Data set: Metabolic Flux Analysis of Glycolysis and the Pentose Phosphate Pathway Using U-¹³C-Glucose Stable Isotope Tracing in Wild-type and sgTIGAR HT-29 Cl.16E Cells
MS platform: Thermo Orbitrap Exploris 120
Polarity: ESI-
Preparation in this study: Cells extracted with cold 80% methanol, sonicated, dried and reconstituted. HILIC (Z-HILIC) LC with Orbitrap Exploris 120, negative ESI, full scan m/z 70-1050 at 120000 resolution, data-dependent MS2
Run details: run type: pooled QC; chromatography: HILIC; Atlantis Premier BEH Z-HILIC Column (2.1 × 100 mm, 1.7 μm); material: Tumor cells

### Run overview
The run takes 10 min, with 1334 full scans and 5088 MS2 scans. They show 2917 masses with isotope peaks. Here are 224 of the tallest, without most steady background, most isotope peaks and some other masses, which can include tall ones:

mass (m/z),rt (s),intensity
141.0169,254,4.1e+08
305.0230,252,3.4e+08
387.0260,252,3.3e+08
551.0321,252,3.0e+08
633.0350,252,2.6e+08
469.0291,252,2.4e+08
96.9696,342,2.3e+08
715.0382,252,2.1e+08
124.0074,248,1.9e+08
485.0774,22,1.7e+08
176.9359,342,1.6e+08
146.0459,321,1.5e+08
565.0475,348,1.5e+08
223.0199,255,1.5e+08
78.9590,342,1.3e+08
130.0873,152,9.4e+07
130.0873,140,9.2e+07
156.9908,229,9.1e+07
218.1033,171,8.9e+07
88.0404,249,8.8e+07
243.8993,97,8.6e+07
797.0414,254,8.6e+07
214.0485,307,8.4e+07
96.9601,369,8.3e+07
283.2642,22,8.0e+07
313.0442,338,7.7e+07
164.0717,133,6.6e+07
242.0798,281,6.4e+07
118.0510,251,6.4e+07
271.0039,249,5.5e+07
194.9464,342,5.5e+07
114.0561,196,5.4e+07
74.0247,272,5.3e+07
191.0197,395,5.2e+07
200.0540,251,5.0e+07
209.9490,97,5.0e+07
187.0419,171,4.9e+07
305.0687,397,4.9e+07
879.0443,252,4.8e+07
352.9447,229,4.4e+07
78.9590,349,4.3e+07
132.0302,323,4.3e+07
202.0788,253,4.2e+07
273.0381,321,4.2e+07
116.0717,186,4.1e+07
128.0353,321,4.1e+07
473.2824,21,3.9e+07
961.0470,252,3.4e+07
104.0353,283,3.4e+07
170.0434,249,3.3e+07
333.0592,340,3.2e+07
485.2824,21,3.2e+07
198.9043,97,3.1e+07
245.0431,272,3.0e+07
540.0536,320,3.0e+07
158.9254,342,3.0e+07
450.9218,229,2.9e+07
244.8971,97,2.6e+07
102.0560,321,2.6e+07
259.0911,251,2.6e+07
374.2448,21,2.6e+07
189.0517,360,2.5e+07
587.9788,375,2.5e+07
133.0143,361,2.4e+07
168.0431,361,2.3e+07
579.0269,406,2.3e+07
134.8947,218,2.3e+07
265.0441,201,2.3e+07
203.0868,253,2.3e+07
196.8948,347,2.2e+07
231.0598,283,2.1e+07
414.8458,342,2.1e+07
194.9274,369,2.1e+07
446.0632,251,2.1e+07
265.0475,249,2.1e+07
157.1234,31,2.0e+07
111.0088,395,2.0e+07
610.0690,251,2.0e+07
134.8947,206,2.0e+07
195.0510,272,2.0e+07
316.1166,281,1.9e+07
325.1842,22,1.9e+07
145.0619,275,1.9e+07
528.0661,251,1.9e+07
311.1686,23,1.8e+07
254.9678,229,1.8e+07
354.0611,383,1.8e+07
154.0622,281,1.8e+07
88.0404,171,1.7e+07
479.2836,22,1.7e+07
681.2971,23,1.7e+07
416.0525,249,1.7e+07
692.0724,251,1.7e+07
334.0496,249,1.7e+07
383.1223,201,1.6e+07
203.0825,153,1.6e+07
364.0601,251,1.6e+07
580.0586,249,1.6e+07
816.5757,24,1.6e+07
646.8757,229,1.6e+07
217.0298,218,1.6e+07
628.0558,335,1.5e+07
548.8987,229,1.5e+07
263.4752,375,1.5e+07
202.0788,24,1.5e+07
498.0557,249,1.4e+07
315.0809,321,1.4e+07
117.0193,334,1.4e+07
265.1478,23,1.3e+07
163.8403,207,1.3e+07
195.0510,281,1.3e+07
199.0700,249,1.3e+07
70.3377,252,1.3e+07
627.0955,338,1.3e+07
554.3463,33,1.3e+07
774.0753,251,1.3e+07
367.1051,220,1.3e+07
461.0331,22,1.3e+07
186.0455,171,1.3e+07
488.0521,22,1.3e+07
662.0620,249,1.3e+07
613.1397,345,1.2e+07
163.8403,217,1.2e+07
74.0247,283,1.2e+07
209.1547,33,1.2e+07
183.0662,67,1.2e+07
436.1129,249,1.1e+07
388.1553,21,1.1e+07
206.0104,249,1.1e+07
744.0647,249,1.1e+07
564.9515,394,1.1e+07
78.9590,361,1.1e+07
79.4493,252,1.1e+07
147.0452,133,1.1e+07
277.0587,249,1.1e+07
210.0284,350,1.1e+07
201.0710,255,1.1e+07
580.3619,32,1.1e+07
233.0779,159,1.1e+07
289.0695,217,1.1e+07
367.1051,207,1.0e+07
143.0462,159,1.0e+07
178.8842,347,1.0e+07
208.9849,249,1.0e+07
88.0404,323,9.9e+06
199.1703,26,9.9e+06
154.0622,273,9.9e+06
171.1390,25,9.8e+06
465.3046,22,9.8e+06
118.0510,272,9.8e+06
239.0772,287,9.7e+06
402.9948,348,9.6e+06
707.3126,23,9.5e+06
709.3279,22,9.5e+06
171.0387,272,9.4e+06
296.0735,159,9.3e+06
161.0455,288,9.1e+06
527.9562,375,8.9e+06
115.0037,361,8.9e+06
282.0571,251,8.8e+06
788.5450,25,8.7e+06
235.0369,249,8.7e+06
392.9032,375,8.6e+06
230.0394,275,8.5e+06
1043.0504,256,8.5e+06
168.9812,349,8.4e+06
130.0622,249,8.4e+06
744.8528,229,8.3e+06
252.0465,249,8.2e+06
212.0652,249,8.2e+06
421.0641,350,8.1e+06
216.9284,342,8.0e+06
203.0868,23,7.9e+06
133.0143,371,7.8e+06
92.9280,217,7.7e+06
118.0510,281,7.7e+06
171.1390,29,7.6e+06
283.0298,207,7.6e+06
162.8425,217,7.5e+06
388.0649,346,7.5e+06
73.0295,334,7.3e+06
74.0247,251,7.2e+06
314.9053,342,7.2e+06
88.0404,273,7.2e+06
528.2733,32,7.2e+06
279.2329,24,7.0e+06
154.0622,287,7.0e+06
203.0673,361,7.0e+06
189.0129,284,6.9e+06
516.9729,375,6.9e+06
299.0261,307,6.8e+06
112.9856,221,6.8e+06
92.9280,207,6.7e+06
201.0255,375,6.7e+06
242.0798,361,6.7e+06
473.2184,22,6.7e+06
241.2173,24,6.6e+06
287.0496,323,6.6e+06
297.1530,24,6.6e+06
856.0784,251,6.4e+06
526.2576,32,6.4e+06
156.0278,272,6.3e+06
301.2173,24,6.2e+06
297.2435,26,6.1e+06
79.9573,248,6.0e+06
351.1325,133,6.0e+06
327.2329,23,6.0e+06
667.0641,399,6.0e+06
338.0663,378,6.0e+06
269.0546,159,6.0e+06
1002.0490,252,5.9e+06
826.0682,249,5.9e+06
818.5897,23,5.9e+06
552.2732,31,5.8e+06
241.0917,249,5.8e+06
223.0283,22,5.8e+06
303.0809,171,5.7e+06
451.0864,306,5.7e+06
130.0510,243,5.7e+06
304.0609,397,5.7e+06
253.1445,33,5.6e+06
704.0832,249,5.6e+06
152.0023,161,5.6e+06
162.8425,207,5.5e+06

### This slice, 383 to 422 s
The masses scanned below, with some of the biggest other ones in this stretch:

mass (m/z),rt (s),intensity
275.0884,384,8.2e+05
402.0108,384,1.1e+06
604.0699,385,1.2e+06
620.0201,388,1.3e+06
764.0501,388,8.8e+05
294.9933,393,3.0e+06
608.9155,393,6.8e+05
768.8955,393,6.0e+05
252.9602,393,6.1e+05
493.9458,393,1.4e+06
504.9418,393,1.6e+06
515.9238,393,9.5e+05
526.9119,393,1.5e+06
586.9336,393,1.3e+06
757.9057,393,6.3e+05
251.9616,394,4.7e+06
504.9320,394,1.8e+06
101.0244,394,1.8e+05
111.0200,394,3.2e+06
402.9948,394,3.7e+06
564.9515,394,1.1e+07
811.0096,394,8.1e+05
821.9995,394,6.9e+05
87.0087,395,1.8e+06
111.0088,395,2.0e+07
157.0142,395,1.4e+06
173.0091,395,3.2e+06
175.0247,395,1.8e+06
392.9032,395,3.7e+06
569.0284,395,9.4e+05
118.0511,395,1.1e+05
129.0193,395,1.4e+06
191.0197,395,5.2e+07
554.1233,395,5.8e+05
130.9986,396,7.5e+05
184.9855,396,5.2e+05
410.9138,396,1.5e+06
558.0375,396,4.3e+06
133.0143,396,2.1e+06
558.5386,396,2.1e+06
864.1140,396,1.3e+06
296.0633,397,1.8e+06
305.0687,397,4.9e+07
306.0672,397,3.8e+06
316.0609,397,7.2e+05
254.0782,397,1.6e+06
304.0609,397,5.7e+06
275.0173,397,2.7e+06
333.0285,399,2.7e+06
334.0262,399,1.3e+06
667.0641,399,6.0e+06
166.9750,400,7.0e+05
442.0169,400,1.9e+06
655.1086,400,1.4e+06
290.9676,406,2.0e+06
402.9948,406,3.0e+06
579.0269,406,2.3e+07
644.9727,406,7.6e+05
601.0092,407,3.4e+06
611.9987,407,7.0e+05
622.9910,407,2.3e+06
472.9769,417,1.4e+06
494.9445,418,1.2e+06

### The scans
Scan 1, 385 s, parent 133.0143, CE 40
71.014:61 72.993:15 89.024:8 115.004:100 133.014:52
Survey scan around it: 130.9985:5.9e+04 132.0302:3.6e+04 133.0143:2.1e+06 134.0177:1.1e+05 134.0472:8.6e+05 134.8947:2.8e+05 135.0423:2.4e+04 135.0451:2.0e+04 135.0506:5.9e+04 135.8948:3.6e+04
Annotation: C4H6O5, seen as [M-H]-. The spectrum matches Malic acid, O=C(O)CC(O)C(=O)O (MSI level 2). Compound class: Hydroxy acids and derivatives.
Peaks:
71.014 = C3H3O2-
72.993 = C2HO3-
89.024 = C3H5O3-
115.004 = C4H3O4-
133.014 = C4H5O5- (precursor)

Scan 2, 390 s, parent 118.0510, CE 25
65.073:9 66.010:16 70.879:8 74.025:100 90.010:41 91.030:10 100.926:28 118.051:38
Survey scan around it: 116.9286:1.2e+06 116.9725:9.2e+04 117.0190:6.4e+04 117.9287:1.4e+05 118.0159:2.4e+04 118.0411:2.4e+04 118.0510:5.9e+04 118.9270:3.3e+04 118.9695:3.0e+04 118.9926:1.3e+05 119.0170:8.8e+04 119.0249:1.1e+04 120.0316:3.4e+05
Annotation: Tentatively threonine, CC(O)C(N)C(=O)O (C4H9NO3, [M-H]-). Likely class: Carboxylic acids and derivatives. The spectrum may be mixed.
Candidates for C4H9NO3 [M-H]-, with the chance of each:
threonine, CC(O)C(N)C(=O)O, p=0.58
not listed, p=0.42
Peaks:
74.025 = C2H4NO2-
118.051 = C4H8NO3- (precursor)

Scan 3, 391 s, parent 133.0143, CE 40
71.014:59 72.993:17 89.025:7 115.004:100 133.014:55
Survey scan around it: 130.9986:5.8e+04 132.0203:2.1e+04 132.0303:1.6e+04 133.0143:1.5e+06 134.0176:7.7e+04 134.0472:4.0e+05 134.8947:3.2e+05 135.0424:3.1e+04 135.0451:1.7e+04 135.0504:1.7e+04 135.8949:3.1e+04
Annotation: Level 2: Malic acid | C4H6O5 | [M-H]- | O=C(O)CC(O)C(=O)O. Belongs to Hydroxy acids and derivatives.
Peaks:
71.014 = C3H3O2-
72.993 = C2HO3-
89.025 = C3H5O3-
115.004 = C4H3O4-
133.014 = C4H5O5- (precursor)

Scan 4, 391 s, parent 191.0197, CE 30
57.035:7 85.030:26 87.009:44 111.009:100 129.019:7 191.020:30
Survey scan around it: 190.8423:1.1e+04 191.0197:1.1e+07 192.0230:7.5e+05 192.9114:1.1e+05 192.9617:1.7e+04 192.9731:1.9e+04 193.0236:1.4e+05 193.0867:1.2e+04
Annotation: Neutral formula C6H8O7 ([M-H]-); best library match Citric acid, SMILES O=C(O)CC(O)(CC(=O)O)C(=O)O. (Organic acids and derivatives / Carboxylic acids and derivatives).
Peaks:
57.035 = C3H5O-
85.030 = C4H5O2-
87.009 = C3H3O3-
111.009 = C5H3O3-
129.019 = C5H5O4-
191.020 = C6H7O7- (precursor)

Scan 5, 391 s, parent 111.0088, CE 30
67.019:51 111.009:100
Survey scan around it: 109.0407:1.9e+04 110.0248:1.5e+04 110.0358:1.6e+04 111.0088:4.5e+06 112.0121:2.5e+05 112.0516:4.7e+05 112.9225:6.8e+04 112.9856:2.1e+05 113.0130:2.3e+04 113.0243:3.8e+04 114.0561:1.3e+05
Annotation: Elutes with scan 4, which has this ion among its fragments, so it may be a piece formed before the scan. Going by this scan only: The ion is C5H3O3-.
Peaks:
67.019 = C4H3O-
111.009 = C5H3O3- (precursor)

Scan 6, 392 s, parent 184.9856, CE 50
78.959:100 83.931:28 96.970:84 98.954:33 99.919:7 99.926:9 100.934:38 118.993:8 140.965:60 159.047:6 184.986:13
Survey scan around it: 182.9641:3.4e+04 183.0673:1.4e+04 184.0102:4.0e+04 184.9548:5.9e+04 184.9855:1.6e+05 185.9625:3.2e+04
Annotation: C3H6O7P-; most likely C3H7O7P as [M-H]-. No structure assigned.
Peaks:
78.959 = O3P-
96.970 = H2O4P-
184.986 = C3H6O7P- (precursor)

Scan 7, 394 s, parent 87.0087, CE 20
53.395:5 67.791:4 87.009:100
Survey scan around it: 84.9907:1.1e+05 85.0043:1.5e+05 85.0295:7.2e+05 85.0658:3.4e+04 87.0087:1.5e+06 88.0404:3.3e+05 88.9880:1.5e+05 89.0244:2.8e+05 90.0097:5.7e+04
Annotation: Best ion formula, uncertain: C3H3O3-. This scan alone may not settle the call.

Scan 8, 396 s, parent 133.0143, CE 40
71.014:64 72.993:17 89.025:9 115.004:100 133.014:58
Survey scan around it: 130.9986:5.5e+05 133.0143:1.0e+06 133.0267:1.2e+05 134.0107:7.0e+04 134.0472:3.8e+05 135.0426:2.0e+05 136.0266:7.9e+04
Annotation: The ion is C4H5O5-. Likely class: Hydroxy acids and derivatives.
Peaks:
71.014 = C3H3O2-
72.993 = C2HO3-
89.025 = C3H5O3-
115.004 = C4H3O4-
133.014 = C4H5O5- (precursor)

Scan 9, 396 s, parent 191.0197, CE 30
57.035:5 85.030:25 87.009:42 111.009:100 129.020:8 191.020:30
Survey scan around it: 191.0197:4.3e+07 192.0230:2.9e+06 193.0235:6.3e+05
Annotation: [M-H]- of Citric acid (C6H8O7); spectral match. C(=O)(O)C(O)(CC(=O)O)CC(=O)O. Compound class: Organic acids and derivatives > Carboxylic acids and derivatives.
Peaks:
57.035 = C3H5O-
85.030 = C4H5O2-
87.009 = C3H3O3-
111.009 = C5H3O3-
129.020 = C5H5O4-
191.020 = C6H7O7- (precursor)

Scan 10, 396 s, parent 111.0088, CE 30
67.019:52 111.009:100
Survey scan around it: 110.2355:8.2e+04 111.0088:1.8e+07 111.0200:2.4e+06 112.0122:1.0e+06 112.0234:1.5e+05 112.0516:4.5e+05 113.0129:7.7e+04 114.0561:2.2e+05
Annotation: Appears at about the same time as scan 4, whose fragments include this mass, so it may be a piece formed before the scan. Going by this scan only: C5H3O3-; most likely C5H4O3 as [M-H]-. No structure assigned. This scan alone may not settle the call.
Candidates for C5H4O3 [M-H]-, with the chance of each:
Citraconic anhydride, CC1=CC(=O)OC1=O, p=0.08
2-Furoic acid, O=C(O)c1ccco1, p=0.05
4-hydroxy-5-methylidenefuran-2-one, C=C1OC(=O)C=C1O, p=0.04
3-Furoic acid, O=C(O)c1ccoc1, p=0.03
not listed, p=0.80
Peaks:
67.019 = C4H3O-
111.009 = C5H3O3- (precursor)

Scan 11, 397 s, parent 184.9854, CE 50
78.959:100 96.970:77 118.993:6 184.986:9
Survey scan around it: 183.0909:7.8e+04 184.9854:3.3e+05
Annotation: C3H6O7P-; most likely C3H7O7P as [M-H]-. No structure assigned.
Candidates for C3H7O7P [M-H]-, with the chance of each:
3-phosphoglyceric acid, O=C(O)C(O)COP(=O)(O)O, p=0.26
2-phosphoglyceric acid, O=C(O)C(CO)OP(=O)(O)O, p=0.26
phosphono 2,3-dihydroxypropanoate, O=C(OP(=O)(O)O)C(O)CO, p=0.07
not listed, p=0.41
Peaks:
78.959 = O3P-
96.970 = H2O4P-
184.986 = C3H6O7P- (precursor)

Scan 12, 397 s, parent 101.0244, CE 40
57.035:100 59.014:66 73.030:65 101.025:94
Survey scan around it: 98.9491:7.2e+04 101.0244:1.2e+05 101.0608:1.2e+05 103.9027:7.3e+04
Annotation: The ion is C4H5O3-.
Peaks:
57.035 = C3H5O-
59.014 = C2H3O2-
73.030 = C3H5O2-
101.025 = C4H5O3- (precursor)

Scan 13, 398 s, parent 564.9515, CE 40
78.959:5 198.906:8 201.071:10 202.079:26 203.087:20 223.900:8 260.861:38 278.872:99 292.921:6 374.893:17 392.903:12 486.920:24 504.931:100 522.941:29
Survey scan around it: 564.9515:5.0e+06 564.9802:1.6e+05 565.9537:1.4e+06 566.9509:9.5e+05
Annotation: Likely inorganic or metal-containing ion.

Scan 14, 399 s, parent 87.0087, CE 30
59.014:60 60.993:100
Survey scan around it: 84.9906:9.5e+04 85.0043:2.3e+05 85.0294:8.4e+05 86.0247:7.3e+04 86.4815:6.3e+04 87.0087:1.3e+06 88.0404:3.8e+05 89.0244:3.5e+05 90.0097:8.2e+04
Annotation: Best ion formula, uncertain: C3H3O3-.
Candidates for C3H4O3 [M-H]-, with the chance of each:
3-Oxopropanoic acid, O=CCC(=O)O, p=0.16
3-methylideneoxirane-2,2-diol, C=C1OC1(O)O, p=0.06
Pyruvic acid, CC(=O)C(=O)O, p=0.04
Glycidic acid, O=C(O)C1CO1, p=0.03
not listed, p=0.71
Peaks:
59.014 = C2H3O2-
60.993 = CHO3-

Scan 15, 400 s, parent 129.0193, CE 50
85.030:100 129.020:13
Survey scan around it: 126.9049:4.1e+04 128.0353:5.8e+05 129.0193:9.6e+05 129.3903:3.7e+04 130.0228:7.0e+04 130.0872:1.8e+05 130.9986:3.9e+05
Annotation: The ion is C5H5O4-. Another ion of the same compound would help confirm this.
Peaks:
85.030 = C4H5O2-
129.020 = C5H5O4- (precursor)

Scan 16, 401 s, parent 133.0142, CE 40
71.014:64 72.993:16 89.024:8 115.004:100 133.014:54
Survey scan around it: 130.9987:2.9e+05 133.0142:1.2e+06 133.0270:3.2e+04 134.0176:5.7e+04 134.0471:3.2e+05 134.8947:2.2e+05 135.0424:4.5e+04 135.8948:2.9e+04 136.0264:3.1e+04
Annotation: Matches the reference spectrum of Malic acid. Formula C4H6O5, ion [M-H]-, structure O=C(O)CC(O)C(=O)O. Compound class: Hydroxy acids and derivatives.
Peaks:
71.014 = C3H3O2-
72.993 = C2HO3-
89.024 = C3H5O3-
115.004 = C4H3O4-
133.014 = C4H5O5- (precursor)

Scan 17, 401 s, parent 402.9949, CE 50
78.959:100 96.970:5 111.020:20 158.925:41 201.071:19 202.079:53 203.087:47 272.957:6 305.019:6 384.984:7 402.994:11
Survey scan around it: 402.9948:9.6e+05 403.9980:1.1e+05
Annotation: Likely Uridine 5'-diphosphate, O=c1ccn(C2OC(COP(=O)(O)OP(=O)(O)O)C(O)C2O)c(=O)[nH]1 (C9H14N2O12P2, [M-H]-).

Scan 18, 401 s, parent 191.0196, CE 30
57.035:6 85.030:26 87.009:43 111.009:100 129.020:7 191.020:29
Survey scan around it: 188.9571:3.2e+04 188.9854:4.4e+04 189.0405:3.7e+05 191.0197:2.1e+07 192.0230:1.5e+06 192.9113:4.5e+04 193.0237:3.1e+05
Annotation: C6H8O7, seen as [M-H]-. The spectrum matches Citric acid, O=C(O)CC(O)(CC(=O)O)C(=O)O (MSI level 2). (Organic acids and derivatives / Carboxylic acids and derivatives).
Peaks:
57.035 = C3H5O-
85.030 = C4H5O2-
87.009 = C3H3O3-
111.009 = C5H3O3-
129.020 = C5H5O4-
191.020 = C6H7O7- (precursor)

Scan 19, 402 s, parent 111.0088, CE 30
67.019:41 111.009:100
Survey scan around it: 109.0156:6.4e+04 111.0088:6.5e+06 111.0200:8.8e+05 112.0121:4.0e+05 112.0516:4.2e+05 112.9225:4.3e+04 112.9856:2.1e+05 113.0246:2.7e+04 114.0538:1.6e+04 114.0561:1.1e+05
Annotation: Comes out with scan 4, which has this ion among its fragments, so it may be a piece broken off in the ion source. From this scan alone: C5H3O3-; most likely C5H4O3 as [M-H]-. No structure assigned.
Candidates for C5H4O3 [M-H]-, with the chance of each:
Citraconic anhydride, CC1=CC(=O)OC1=O, p=0.09
2-Furoic acid, O=C(O)c1ccco1, p=0.05
4-hydroxy-5-methylidenefuran-2-one, C=C1OC(=O)C=C1O, p=0.04
3-Furoic acid, O=C(O)c1ccoc1, p=0.04
C=C1C=C(O)C(=O)O1 (in silico), p=0.03
not listed, p=0.75
Peaks:
67.019 = C4H3O-
111.009 = C5H3O3- (precursor)

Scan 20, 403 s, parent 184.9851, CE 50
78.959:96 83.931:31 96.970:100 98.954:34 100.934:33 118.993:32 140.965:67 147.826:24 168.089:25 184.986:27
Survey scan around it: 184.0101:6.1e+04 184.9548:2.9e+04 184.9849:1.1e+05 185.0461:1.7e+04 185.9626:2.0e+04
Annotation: C3H6O7P-; most likely C3H7O7P as [M-H]-. No structure assigned. Much of the strong signal is not assigned to this ion.

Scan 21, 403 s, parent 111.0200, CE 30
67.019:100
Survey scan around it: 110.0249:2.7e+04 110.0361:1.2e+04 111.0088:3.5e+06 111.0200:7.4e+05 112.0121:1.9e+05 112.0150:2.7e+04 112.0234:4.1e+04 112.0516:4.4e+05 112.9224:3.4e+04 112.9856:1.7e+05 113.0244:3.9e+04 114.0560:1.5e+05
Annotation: Comes out with scan 17, which has this ion among its fragments, so it may be a piece formed before the scan. From this scan alone: C4H3N2O2-; most likely C4H4N2O2 as [M-H]-. No structure assigned. The spectrum may be mixed.

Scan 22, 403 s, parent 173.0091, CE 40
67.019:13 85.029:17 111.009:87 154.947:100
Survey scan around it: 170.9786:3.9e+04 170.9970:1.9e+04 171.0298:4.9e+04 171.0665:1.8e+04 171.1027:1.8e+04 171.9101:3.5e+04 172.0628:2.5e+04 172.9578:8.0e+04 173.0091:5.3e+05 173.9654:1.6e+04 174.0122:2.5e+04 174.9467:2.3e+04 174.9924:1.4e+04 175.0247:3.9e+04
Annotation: C6H5O6-; most likely C6H6O6 as [M-H]-. No structure assigned. Likely class: Carboxylic acids and derivatives.
Peaks:
67.019 = C4H3O-
85.029 = C4H5O2-
111.009 = C5H3O3-

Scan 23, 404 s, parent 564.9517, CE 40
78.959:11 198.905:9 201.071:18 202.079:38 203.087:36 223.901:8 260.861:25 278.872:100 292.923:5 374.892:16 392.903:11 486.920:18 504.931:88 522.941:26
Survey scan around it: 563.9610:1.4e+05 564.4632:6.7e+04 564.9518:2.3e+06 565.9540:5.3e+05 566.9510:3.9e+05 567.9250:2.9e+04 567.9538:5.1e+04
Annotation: Likely inorganic or metal-containing ion.

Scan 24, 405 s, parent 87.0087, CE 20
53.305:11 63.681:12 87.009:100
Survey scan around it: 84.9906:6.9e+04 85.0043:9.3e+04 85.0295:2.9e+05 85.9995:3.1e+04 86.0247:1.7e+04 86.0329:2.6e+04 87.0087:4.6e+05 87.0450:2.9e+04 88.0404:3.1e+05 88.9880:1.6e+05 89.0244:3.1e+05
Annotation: Best ion formula, uncertain: C3H3O3-. This scan alone may not settle the call.

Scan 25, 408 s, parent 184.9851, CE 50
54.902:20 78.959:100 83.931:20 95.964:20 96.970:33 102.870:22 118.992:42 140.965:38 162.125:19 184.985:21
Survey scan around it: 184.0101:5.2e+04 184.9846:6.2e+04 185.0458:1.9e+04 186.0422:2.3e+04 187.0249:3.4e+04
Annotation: Likely inorganic or metal-containing ion.

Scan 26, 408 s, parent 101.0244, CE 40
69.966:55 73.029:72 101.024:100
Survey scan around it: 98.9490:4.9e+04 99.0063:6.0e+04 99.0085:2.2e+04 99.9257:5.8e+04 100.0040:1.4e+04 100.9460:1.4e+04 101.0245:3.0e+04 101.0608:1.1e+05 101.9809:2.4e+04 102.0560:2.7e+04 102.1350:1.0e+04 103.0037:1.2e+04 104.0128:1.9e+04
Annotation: The ion is C4H5O3-. This scan alone may not settle the call. The spectrum may be mixed.
Peaks:
73.029 = C3H5O2-
101.024 = C4H5O3- (precursor)

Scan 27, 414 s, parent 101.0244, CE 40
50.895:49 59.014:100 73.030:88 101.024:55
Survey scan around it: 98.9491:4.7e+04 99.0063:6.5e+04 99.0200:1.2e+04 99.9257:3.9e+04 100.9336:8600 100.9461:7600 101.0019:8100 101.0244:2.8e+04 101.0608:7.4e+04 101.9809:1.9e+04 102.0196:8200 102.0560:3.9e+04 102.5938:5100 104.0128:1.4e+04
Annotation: The ion is C4H5O3-.
Peaks:
59.014 = C2H3O2-
73.030 = C3H5O2-
101.024 = C4H5O3- (precursor)

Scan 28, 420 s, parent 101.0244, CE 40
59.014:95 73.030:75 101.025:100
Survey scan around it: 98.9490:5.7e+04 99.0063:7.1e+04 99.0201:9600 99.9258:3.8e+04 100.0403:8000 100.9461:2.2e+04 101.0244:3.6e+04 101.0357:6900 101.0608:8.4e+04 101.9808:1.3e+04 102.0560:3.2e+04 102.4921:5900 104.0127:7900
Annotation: The ion is C4H5O3-.
Peaks:
59.014 = C2H3O2-
73.030 = C3H5O2-
101.025 = C4H5O3- (precursor)

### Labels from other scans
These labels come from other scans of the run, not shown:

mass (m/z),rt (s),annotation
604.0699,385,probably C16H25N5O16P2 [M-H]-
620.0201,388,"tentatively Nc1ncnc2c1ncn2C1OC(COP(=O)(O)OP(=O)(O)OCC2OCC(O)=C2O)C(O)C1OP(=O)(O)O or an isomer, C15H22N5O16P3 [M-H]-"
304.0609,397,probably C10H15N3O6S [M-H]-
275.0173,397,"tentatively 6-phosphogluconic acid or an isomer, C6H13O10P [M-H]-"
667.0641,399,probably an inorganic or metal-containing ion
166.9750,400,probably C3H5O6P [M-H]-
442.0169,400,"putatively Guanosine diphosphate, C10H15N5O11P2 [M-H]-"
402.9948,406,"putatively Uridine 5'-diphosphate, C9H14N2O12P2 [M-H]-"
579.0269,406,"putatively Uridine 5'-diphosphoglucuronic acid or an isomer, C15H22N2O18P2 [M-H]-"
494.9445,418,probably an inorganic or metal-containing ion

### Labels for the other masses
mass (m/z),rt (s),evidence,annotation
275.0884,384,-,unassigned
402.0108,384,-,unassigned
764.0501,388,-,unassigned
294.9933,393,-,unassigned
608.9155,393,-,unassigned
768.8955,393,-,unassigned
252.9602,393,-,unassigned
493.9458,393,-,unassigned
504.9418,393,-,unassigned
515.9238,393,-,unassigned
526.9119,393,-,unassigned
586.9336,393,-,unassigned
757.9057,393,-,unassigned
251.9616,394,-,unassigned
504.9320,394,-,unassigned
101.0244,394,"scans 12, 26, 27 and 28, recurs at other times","C4H5O3- (perhaps background, or a peak's tail)"
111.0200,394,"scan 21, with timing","C4H3N2O2-, probably an in-source fragment of the molecule that gives 402.9948 (likely Uridine 5'-diphosphate)"
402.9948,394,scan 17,"likely Uridine 5'-diphosphate, C9H14N2O12P2 [M-H]-"
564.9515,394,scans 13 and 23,probably an inorganic or metal-containing ion
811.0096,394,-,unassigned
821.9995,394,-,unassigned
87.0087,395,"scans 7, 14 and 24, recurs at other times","tentatively C3H3O3- (perhaps background, or a peak's tail)"
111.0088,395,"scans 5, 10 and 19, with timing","C5H3O3-, probably an in-source fragment of the molecule that gives 191.0197 (putatively Citric acid)"
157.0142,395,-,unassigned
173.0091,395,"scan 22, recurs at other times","probably C6H6O6 [M-H]- (perhaps background, or a peak's tail)"
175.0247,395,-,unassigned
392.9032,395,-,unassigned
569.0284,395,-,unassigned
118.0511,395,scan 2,"tentatively threonine, C4H9NO3 [M-H]- (the spectrum may be mixed)"
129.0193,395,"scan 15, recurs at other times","probably C5H5O4- (perhaps background, or a peak's tail)"
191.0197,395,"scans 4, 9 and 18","putatively Citric acid, C6H8O7 [M-H]-"
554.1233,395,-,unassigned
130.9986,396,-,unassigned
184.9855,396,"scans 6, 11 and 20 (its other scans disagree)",probably C3H7O7P [M-H]-
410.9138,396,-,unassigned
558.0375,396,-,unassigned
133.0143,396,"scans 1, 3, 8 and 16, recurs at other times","putatively Malic acid, C4H6O5 [M-H]- (perhaps background, or a peak's tail)"
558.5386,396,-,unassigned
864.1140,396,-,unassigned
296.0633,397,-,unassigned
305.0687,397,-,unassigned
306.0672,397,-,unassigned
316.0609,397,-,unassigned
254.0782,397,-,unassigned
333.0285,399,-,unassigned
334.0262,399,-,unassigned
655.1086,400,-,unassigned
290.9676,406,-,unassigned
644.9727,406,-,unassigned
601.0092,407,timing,probably [M+Na-2H]- of the molecule that gives 579.0269 (putatively Uridine 5'-diphosphoglucuronic acid or an isomer)
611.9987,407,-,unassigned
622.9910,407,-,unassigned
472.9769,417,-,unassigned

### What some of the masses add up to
- At 394 s, 2 masses probably come from one molecule, likely Uridine 5'-diphosphate (C9H14N2O12P2): 402.9948 [M-H]- and 111.0200 fragment.
- At 395 s, 2 masses probably come from one molecule, putatively Citric acid (C6H8O7): 191.0197 [M-H]- and 111.0088 fragment.
- At 406 s, 2 masses probably come from one molecule, putatively Uridine 5'-diphosphoglucuronic acid or an isomer (C15H22N2O18P2): 579.0269 [M-H]- and 601.0092 [M+Na-2H]-.